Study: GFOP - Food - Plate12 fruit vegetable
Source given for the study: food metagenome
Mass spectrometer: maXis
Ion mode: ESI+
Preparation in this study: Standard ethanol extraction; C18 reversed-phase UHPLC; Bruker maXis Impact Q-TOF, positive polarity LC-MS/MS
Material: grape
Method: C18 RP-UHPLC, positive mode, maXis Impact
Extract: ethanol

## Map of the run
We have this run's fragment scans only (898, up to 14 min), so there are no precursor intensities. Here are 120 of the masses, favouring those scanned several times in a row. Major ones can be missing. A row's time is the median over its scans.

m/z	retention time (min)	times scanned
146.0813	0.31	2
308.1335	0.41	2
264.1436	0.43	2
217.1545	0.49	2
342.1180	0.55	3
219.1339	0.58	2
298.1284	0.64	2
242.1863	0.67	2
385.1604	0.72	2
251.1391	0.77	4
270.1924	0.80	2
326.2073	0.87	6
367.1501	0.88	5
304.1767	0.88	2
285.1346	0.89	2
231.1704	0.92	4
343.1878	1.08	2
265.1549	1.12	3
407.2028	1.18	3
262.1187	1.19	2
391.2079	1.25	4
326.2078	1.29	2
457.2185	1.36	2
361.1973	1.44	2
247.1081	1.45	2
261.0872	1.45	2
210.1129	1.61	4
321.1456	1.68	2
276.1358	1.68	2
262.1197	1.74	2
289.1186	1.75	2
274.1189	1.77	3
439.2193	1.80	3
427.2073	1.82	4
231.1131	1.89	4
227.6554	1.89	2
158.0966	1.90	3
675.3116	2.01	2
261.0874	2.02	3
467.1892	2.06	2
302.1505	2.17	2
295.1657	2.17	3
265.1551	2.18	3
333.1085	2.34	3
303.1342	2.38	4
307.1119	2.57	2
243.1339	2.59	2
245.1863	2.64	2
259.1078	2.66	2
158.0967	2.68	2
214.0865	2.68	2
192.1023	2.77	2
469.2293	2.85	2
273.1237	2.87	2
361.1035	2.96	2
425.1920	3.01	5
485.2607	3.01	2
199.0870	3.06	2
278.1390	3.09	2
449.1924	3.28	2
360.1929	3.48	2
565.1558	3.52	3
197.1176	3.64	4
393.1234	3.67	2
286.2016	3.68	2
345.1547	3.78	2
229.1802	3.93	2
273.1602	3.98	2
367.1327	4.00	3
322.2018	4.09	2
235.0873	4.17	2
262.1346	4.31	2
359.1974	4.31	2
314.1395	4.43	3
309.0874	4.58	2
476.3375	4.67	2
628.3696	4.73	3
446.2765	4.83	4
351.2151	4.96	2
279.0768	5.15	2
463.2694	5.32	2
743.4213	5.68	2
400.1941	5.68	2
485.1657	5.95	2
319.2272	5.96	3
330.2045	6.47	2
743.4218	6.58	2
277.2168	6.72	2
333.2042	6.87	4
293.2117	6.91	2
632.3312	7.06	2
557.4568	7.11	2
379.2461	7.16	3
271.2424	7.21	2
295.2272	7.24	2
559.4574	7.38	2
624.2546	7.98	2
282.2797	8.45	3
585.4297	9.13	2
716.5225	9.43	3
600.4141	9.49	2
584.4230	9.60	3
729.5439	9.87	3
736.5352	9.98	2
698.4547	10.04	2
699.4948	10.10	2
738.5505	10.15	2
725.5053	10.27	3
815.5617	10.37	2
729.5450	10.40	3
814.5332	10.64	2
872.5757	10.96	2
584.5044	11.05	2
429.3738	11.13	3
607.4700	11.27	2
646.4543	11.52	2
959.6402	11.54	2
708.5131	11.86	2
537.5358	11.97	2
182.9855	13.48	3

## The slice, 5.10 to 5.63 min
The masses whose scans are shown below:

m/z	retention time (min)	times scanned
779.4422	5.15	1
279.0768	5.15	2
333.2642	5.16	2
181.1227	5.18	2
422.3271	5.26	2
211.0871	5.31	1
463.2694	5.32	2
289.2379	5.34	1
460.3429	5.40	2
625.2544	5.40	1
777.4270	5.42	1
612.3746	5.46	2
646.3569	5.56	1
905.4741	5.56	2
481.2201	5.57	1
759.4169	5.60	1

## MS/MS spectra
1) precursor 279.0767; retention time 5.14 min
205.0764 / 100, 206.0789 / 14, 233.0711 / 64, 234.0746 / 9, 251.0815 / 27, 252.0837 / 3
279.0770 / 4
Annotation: Ion C16H11N2O3+, likely [M+H]+ of C16H10N2O3; structure open.
Possible structures for C16H10N2O3 [M+H]+ (probability): 1-(furan-3-yl)-9H-pyrido[3,4-b]indole-3-carboxylic acid, O=C(O)c1cc2c([nH]c3ccccc32)c(-c2ccoc2)n1, p=17%; Dehydroxymethylflazine, O=C(O)c1cc2c([nH]c3ccccc32)c(-c2ccco2)n1, p=15%; not listed, p=68%
Fragment ions: 279.0770 C16H11N2O3+ (precursor); 251.0815 C15H11N2O2+ (CO lost); 233.0711 C15H9N2O+ (CH2O2 lost); 205.0764 C14H9N2+ (C2H2O3 lost)

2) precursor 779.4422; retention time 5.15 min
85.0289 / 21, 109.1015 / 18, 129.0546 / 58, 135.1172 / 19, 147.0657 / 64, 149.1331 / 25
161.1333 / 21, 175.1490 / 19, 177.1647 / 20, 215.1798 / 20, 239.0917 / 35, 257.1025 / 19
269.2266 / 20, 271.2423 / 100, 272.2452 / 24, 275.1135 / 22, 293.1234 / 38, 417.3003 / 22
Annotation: Small ions: 161.1333 C12H17+, 149.1331 C11H17+, 147.0657 C6H11O4+, 135.1172 C10H15+, 129.0546 C6H9O3+, 109.1015 C8H13+, 85.0289 C4H5O2+. No confident formula. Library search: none.

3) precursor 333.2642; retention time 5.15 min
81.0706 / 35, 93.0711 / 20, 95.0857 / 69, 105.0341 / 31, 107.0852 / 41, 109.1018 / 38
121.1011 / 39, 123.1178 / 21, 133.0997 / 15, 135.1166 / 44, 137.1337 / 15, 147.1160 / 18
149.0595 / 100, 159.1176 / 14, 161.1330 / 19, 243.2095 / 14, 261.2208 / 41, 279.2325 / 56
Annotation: Ion C18H37O5+, likely [M+H]+ of C18H36O5; structure open. Likely class: Fatty Acyls.
Fragment ions: 279.2325 C18H31O2+ (3 H2O lost); 261.2208 C18H29O+; 161.1330 C12H17+; 159.1176 C12H15+; 137.1337 C10H17+; 135.1166 C10H15+; 123.1178 C9H15+; 121.1011 C9H13+; 109.1018 C8H13+; 107.0852 C8H11+; 105.0341 C7H5O+; 95.0857 C7H11+; 81.0706 C6H9+

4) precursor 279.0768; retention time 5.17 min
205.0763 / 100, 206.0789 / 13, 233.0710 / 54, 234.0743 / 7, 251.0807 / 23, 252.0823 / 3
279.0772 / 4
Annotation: Ion C16H11N2O3+, likely [M+H]+ of C16H10N2O3; structure open.
Possible structures for C16H10N2O3 [M+H]+ (probability): 1-(furan-3-yl)-9H-pyrido[3,4-b]indole-3-carboxylic acid, O=C(O)c1cc2c([nH]c3ccccc32)c(-c2ccoc2)n1, p=17%; Dehydroxymethylflazine, O=C(O)c1cc2c([nH]c3ccccc32)c(-c2ccco2)n1, p=15%; not listed, p=68%
Fragment ions: 279.0772 C16H11N2O3+ (precursor); 233.0710 C15H9N2O+ (CH2O2 lost); 205.0763 C14H9N2+ (C2H2O3 lost)

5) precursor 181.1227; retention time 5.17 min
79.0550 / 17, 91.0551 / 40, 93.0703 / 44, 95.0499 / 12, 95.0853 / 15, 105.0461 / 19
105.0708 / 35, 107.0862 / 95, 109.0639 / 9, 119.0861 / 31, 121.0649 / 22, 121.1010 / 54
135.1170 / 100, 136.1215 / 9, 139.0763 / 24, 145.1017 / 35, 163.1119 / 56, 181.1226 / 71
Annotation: [M+H]+ of C11H16O2, probably Dihydroactinidiolide, CC1(C)CCCC2(C)OC(=O)C=C12. Likely class: Benzofurans.
Possible structures for C11H16O2 [M+H]+ (probability): Dihydroactinidiolide, CC1(C)CCCC2(C)OC(=O)C=C12, p=81%; not listed, p=19%
Fragment ions: 181.1226 C11H17O2+ (precursor); 163.1119 C11H15O+ (H2O lost); 145.1017 C11H13+ (2 H2O lost); 139.0763 C8H11O2+ (C3H6 lost); 135.1170 C10H15+ (CH2O2 lost); 121.1010 C9H13+ (C2H4O2 lost); 121.0649 C8H9O+ (C3H8O lost); 119.0861 C9H11+ (C2H6O2 lost); 107.0862 C8H11+ (C3H6O2 lost); 105.0708 C8H9+ (C3H8O2 lost); 95.0853 C7H11+ (C4H6O2 lost); 95.0499 C6H7O+ (C5H10O lost); 93.0703 C7H9+ (C4H8O2 lost); 91.0551 C7H7+ (C4H10O2 lost); 79.0550 C6H7+ (C5H10O2 lost)

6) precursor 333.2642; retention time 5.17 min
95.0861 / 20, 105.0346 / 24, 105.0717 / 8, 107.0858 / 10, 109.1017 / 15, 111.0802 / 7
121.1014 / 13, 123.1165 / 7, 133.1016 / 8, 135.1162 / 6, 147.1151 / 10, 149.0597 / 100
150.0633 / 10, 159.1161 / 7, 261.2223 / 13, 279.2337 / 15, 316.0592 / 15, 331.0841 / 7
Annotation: Ion C18H37O5+, likely [M+H]+ of C18H36O5; structure open.

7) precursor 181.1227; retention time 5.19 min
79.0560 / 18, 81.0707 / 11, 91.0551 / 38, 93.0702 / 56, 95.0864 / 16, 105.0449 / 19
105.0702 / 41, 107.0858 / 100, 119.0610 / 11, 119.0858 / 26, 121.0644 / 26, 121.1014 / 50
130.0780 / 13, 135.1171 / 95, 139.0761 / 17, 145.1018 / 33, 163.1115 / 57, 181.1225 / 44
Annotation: [M+H]+ of C11H16O2, probably Dihydroactinidiolide, CC1(C)CCCC2(C)OC(=O)C=C12. Likely class: Benzofurans.
Possible structures for C11H16O2 [M+H]+ (probability): Dihydroactinidiolide, CC1(C)CCCC2(C)OC(=O)C=C12, p=80%; not listed, p=20%
Fragment ions: 181.1225 C11H17O2+ (precursor); 163.1115 C11H15O+ (H2O lost); 145.1018 C11H13+ (2 H2O lost); 139.0761 C8H11O2+ (C3H6 lost); 135.1171 C10H15+ (CH2O2 lost); 130.0780 C10H10+•; 121.1014 C9H13+ (C2H4O2 lost); 121.0644 C8H9O+ (C3H8O lost); 119.0858 C9H11+ (C2H6O2 lost); 107.0858 C8H11+ (C3H6O2 lost); 105.0702 C8H9+ (C3H8O2 lost); 95.0864 C7H11+ (C4H6O2 lost); 93.0702 C7H9+ (C4H8O2 lost); 91.0551 C7H7+ (C4H10O2 lost); 81.0707 C6H9+ (C5H8O2 lost)

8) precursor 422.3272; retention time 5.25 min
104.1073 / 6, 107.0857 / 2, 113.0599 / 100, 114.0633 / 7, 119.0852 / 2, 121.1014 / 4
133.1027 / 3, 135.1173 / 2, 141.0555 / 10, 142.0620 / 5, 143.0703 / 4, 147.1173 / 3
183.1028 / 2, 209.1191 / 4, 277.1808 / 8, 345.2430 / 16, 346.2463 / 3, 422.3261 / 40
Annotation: The ion is C25H44NO4+. Likely class: Prenol lipids.
Fragment ions: 422.3261 C25H44NO4+ (precursor); 345.2430 C22H33O3+; 277.1808 C17H25O3+ (C8H19NO lost); 143.0703 C7H11O3+; 141.0555 C7H9O3+; 121.1014 C9H13+; 113.0599 C6H9O2+; 104.1073 C5H14NO+

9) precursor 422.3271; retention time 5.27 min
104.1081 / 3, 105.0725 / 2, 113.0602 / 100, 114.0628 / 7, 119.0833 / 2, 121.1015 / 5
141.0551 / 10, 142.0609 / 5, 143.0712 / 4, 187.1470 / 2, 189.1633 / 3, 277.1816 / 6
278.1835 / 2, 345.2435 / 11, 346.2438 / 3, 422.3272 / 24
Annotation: The ion is C25H44NO4+. Likely class: Prenol lipids.
Fragment ions: 422.3272 C25H44NO4+ (precursor); 345.2435 C22H33O3+; 143.0712 C7H11O3+; 141.0551 C7H9O3+; 121.1015 C9H13+; 113.0602 C6H9O2+

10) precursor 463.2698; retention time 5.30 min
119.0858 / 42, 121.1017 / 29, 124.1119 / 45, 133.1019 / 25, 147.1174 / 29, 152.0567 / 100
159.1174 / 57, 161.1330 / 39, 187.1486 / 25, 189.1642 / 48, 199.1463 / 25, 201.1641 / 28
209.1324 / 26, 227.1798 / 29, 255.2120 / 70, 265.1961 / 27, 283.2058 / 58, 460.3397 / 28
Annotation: Ion formula probably C26H39O7+.
Fragment ions: 283.2058 C20H27O+ (C6H12O6 lost); 265.1961 C20H25+ (C6H14O7 lost); 255.2120 C19H27+; 227.1798 C17H23+; 209.1324 C16H17+; 201.1641 C15H21+; 189.1642 C14H21+; 187.1486 C14H19+; 161.1330 C12H17+; 159.1174 C12H15+; 147.1174 C11H15+; 133.1019 C10H13+; 121.1017 C9H13+; 119.0858 C9H11+

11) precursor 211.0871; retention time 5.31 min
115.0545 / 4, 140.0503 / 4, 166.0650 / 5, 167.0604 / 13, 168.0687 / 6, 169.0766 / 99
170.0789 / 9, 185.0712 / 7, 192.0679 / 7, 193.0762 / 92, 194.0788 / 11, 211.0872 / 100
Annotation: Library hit: 1-acetyl beta carboline; C13H10N2O; [M+H]+; CC(=O)c1nccc2c1[nH]c1ccccc12. (Alkaloids and derivatives > Harmala alkaloids).
Fragment ions: 211.0872 C13H11N2O+ (precursor); 193.0762 C13H9N2+ (H2O lost); 185.0712 C11H9N2O+ (C2H2 lost); 169.0766 C11H9N2+ (C2H2O lost); 167.0604 C11H7N2+ (C2H4O lost); 166.0650 C12H8N+ (CH3NO lost)

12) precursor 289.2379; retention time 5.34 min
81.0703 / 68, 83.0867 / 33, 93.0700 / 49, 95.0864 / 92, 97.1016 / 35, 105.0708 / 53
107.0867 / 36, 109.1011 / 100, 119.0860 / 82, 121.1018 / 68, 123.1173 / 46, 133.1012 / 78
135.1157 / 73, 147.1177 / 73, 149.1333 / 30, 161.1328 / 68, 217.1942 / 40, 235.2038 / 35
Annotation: Ion C16H33O4+, likely [M+H]+ of C16H32O4; structure open.
Possible structures for C16H32O4 [M+H]+ (probability): 9,16-dihydroxy-palmitic acid, O=C(O)CCCCCCCC(O)CCCCCCCO, p=6%; 10,16-dihydroxyhexadecanoic acid, O=C(O)CCCCCCCCC(O)CCCCCCO, p=5%; 8,16-dihydroxyhexadecanoic acid, O=C(O)CCCCCCC(O)CCCCCCCCO, p=4%; not listed, p=85%
Fragment ions: 149.1333 C11H17+; 147.1177 C11H15+; 133.1012 C10H13+; 123.1173 C9H15+; 121.1018 C9H13+; 119.0860 C9H11+; 109.1011 C8H13+; 107.0867 C8H11+; 105.0708 C8H9+; 97.1016 C7H13+ (C9H20O4 lost); 95.0864 C7H11+; 93.0700 C7H9+; 81.0703 C6H9+

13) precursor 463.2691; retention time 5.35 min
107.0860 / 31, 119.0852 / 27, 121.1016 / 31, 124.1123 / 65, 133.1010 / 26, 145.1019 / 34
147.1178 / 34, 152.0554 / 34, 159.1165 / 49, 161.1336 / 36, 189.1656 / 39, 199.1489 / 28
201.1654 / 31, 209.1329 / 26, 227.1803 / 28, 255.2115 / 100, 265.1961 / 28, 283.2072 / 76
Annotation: Ion formula probably C26H39O7+.
Fragment ions: 283.2072 C20H27O+ (C6H12O6 lost); 265.1961 C20H25+ (C6H14O7 lost); 255.2115 C19H27+; 227.1803 C17H23+; 209.1329 C16H17+; 199.1489 C15H19+; 161.1336 C12H17+; 159.1165 C12H15+; 147.1178 C11H15+; 145.1019 C11H13+; 133.1010 C10H13+; 121.1016 C9H13+; 119.0852 C9H11+; 107.0860 C8H11+

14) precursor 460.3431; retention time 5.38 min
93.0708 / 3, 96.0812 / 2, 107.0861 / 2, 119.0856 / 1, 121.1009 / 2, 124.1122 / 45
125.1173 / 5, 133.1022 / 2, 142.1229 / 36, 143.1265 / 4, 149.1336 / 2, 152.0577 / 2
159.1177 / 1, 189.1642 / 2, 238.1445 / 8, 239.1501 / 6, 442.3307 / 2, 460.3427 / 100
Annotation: The ion is C28H46NO4+.
Fragment ions: 460.3427 C28H46NO4+ (precursor); 442.3307 C28H44NO3+ (H2O lost); 238.1445 C13H20NO3+; 189.1642 C14H21+; 149.1336 C11H17+; 142.1229 C8H16NO+; 124.1122 C8H14N+; 121.1009 C9H13+; 107.0861 C8H11+; 93.0708 C7H9+

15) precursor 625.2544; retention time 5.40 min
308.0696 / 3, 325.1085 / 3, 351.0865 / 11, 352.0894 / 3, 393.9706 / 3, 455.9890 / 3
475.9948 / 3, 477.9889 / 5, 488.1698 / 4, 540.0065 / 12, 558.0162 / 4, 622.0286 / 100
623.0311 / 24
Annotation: Ion formula probably C36H37N2O8+. Some main peaks are unassigned, so the spectrum may be mixed.

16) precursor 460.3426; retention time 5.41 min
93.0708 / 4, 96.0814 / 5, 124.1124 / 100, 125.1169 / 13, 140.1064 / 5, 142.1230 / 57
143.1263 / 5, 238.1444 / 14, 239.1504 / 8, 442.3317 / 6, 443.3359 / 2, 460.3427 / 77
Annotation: The ion is C28H46NO4+.
Fragment ions: 460.3427 C28H46NO4+ (precursor); 442.3317 C28H44NO3+ (H2O lost); 238.1444 C13H20NO3+; 142.1230 C8H16NO+; 140.1064 C8H14NO+; 124.1124 C8H14N+; 96.0814 C6H10N+

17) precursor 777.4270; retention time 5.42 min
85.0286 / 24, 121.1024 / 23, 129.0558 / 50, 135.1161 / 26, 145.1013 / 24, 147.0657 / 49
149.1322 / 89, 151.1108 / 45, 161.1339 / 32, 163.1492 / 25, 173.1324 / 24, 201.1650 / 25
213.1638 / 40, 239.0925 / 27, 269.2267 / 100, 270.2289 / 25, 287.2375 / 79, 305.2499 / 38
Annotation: Ion C38H65O16+, likely [M+H]+ of C38H64O16; structure open.
Fragment ions: 287.2375 C20H31O+; 269.2267 C20H29+; 239.0925 C12H15O5+; 213.1638 C16H21+; 201.1650 C15H21+; 173.1324 C13H17+; 163.1492 C12H19+; 149.1322 C11H17+; 147.0657 C6H11O4+; 145.1013 C11H13+; 135.1161 C10H15+; 129.0558 C6H9O3+; 85.0286 C4H5O2+

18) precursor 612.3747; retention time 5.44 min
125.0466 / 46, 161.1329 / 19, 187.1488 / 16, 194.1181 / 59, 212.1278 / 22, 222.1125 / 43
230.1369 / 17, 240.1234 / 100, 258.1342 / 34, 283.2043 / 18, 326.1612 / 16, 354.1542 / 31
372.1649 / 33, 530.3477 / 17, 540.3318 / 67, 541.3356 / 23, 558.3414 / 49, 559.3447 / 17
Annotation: Small ions: 161.1329 C12H17+. No confident formula. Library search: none.

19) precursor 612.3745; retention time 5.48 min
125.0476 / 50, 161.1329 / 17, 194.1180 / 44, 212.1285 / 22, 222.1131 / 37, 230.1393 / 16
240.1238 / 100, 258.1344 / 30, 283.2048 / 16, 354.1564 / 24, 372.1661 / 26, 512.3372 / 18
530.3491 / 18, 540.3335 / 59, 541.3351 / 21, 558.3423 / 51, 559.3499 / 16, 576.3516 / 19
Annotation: Mass differences fit 3 H2O to 558.3423. Small ions: 161.1329 C12H17+. No confident formula. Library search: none.

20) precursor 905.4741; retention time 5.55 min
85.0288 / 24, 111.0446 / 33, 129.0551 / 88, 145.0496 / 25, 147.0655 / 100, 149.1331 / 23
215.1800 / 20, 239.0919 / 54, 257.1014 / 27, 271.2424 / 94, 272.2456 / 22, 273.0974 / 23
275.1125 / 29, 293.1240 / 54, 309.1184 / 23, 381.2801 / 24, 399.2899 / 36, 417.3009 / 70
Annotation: Level 3: related to the [M+H-H2O]+ ion of Capsianoside ii, C=CC(C)(CCC=C(C)CCC=C(C)CCC=C(C)COC1OC(C)C(O)C(OC2OC(COC3OC(C)C(O)C(O)C3O)C(O)C(O)C2O)C1O)OC1OC(CO)C(O)C(O)C1OC1OC(CO)C(O)C(O)C1O, with -C6H10O5 (-162.0528 Da). 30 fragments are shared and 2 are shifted. Ion formula C44H73O19+. Treat the relationship as a lead only.
Fragment ions: 417.3009 C26H41O4+; 399.2899 C26H39O3+; 309.1184 C12H21O9+; 293.1240 C12H21O8+; 275.1125 C12H19O7+; 273.0974 C12H17O7+; 271.2424 C20H31+; 257.1014 C12H17O6+; 239.0919 C12H15O5+; 215.1800 C16H23+; 149.1331 C11H17+; 147.0655 C6H11O4+; 145.0496 C6H9O4+; 129.0551 C6H9O3+; 111.0446 C6H7O2+; 85.0288 C4H5O2+

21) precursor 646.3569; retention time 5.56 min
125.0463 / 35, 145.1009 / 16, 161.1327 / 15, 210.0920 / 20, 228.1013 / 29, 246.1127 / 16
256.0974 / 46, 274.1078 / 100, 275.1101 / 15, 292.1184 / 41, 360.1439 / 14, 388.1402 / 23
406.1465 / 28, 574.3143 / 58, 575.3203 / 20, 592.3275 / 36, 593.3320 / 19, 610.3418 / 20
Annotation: Small ions: 161.1327 C12H17+, 145.1009 C11H13+. No confident formula. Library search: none.

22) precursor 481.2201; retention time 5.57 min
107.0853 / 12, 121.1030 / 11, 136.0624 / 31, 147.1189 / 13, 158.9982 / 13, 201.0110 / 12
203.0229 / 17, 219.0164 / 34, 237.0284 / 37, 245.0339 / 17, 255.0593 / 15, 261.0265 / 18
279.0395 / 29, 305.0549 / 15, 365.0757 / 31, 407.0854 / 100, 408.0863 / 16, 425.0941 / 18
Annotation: Small ions: 107.0853 C8H11+. No confident formula. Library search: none.

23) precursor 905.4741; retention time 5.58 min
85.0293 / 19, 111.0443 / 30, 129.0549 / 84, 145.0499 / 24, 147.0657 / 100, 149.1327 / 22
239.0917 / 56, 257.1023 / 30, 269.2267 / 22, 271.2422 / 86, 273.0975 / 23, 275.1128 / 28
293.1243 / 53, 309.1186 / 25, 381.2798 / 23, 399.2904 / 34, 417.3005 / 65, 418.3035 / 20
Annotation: The ion is C44H73O19+. Likely class: Prenol lipids.
Fragment ions: 417.3005 C26H41O4+; 399.2904 C26H39O3+; 381.2798 C26H37O2+; 309.1186 C12H21O9+; 293.1243 C12H21O8+; 275.1128 C12H19O7+; 273.0975 C12H17O7+; 271.2422 C20H31+; 269.2267 C20H29+; 257.1023 C12H17O6+; 239.0917 C12H15O5+; 149.1327 C11H17+; 147.0657 C6H11O4+; 145.0499 C6H9O4+; 129.0549 C6H9O3+; 111.0443 C6H7O2+; 85.0293 C4H5O2+

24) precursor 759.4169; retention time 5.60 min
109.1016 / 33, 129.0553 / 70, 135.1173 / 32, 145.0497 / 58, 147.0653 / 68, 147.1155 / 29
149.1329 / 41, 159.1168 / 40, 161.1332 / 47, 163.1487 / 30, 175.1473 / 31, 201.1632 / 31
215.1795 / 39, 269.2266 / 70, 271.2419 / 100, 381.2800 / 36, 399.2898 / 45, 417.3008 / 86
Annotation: Ion C38H63O15+, likely [M+H]+ of C38H62O15; structure open. Likely class: Prenol lipids.
Fragment ions: 417.3008 C26H41O4+; 399.2898 C26H39O3+; 381.2800 C26H37O2+; 271.2419 C20H31+; 269.2266 C20H29+; 215.1795 C16H23+; 201.1632 C15H21+; 163.1487 C12H19+; 161.1332 C12H17+; 159.1168 C12H15+; 149.1329 C11H17+; 147.0653 C6H11O4+; 145.0497 C6H9O4+; 135.1173 C10H15+; 129.0553 C6H9O3+; 109.1016 C8H13+

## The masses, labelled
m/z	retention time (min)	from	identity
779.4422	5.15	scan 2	no label
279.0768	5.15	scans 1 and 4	probably C16H10N2O3 [M+H]+
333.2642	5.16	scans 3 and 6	probably C18H36O5 [M+H]+
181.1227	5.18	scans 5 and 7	likely Dihydroactinidiolide, C11H16O2 [M+H]+
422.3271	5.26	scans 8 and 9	C25H44NO4+
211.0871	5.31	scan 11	putatively 1-acetyl beta carboline, C13H10N2O [M+H]+
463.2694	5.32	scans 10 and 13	tentatively C26H39O7+
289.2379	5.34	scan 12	probably C16H32O4 [M+H]+
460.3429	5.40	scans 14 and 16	C28H46NO4+
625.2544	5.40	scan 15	tentatively C36H37N2O8+ (the spectrum may be mixed)
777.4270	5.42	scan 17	probably C38H64O16 [M+H]+
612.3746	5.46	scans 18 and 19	no label
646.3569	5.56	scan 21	no label
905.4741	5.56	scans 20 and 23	C44H73O19+
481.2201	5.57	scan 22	no label
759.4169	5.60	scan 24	probably C38H62O15 [M+H]+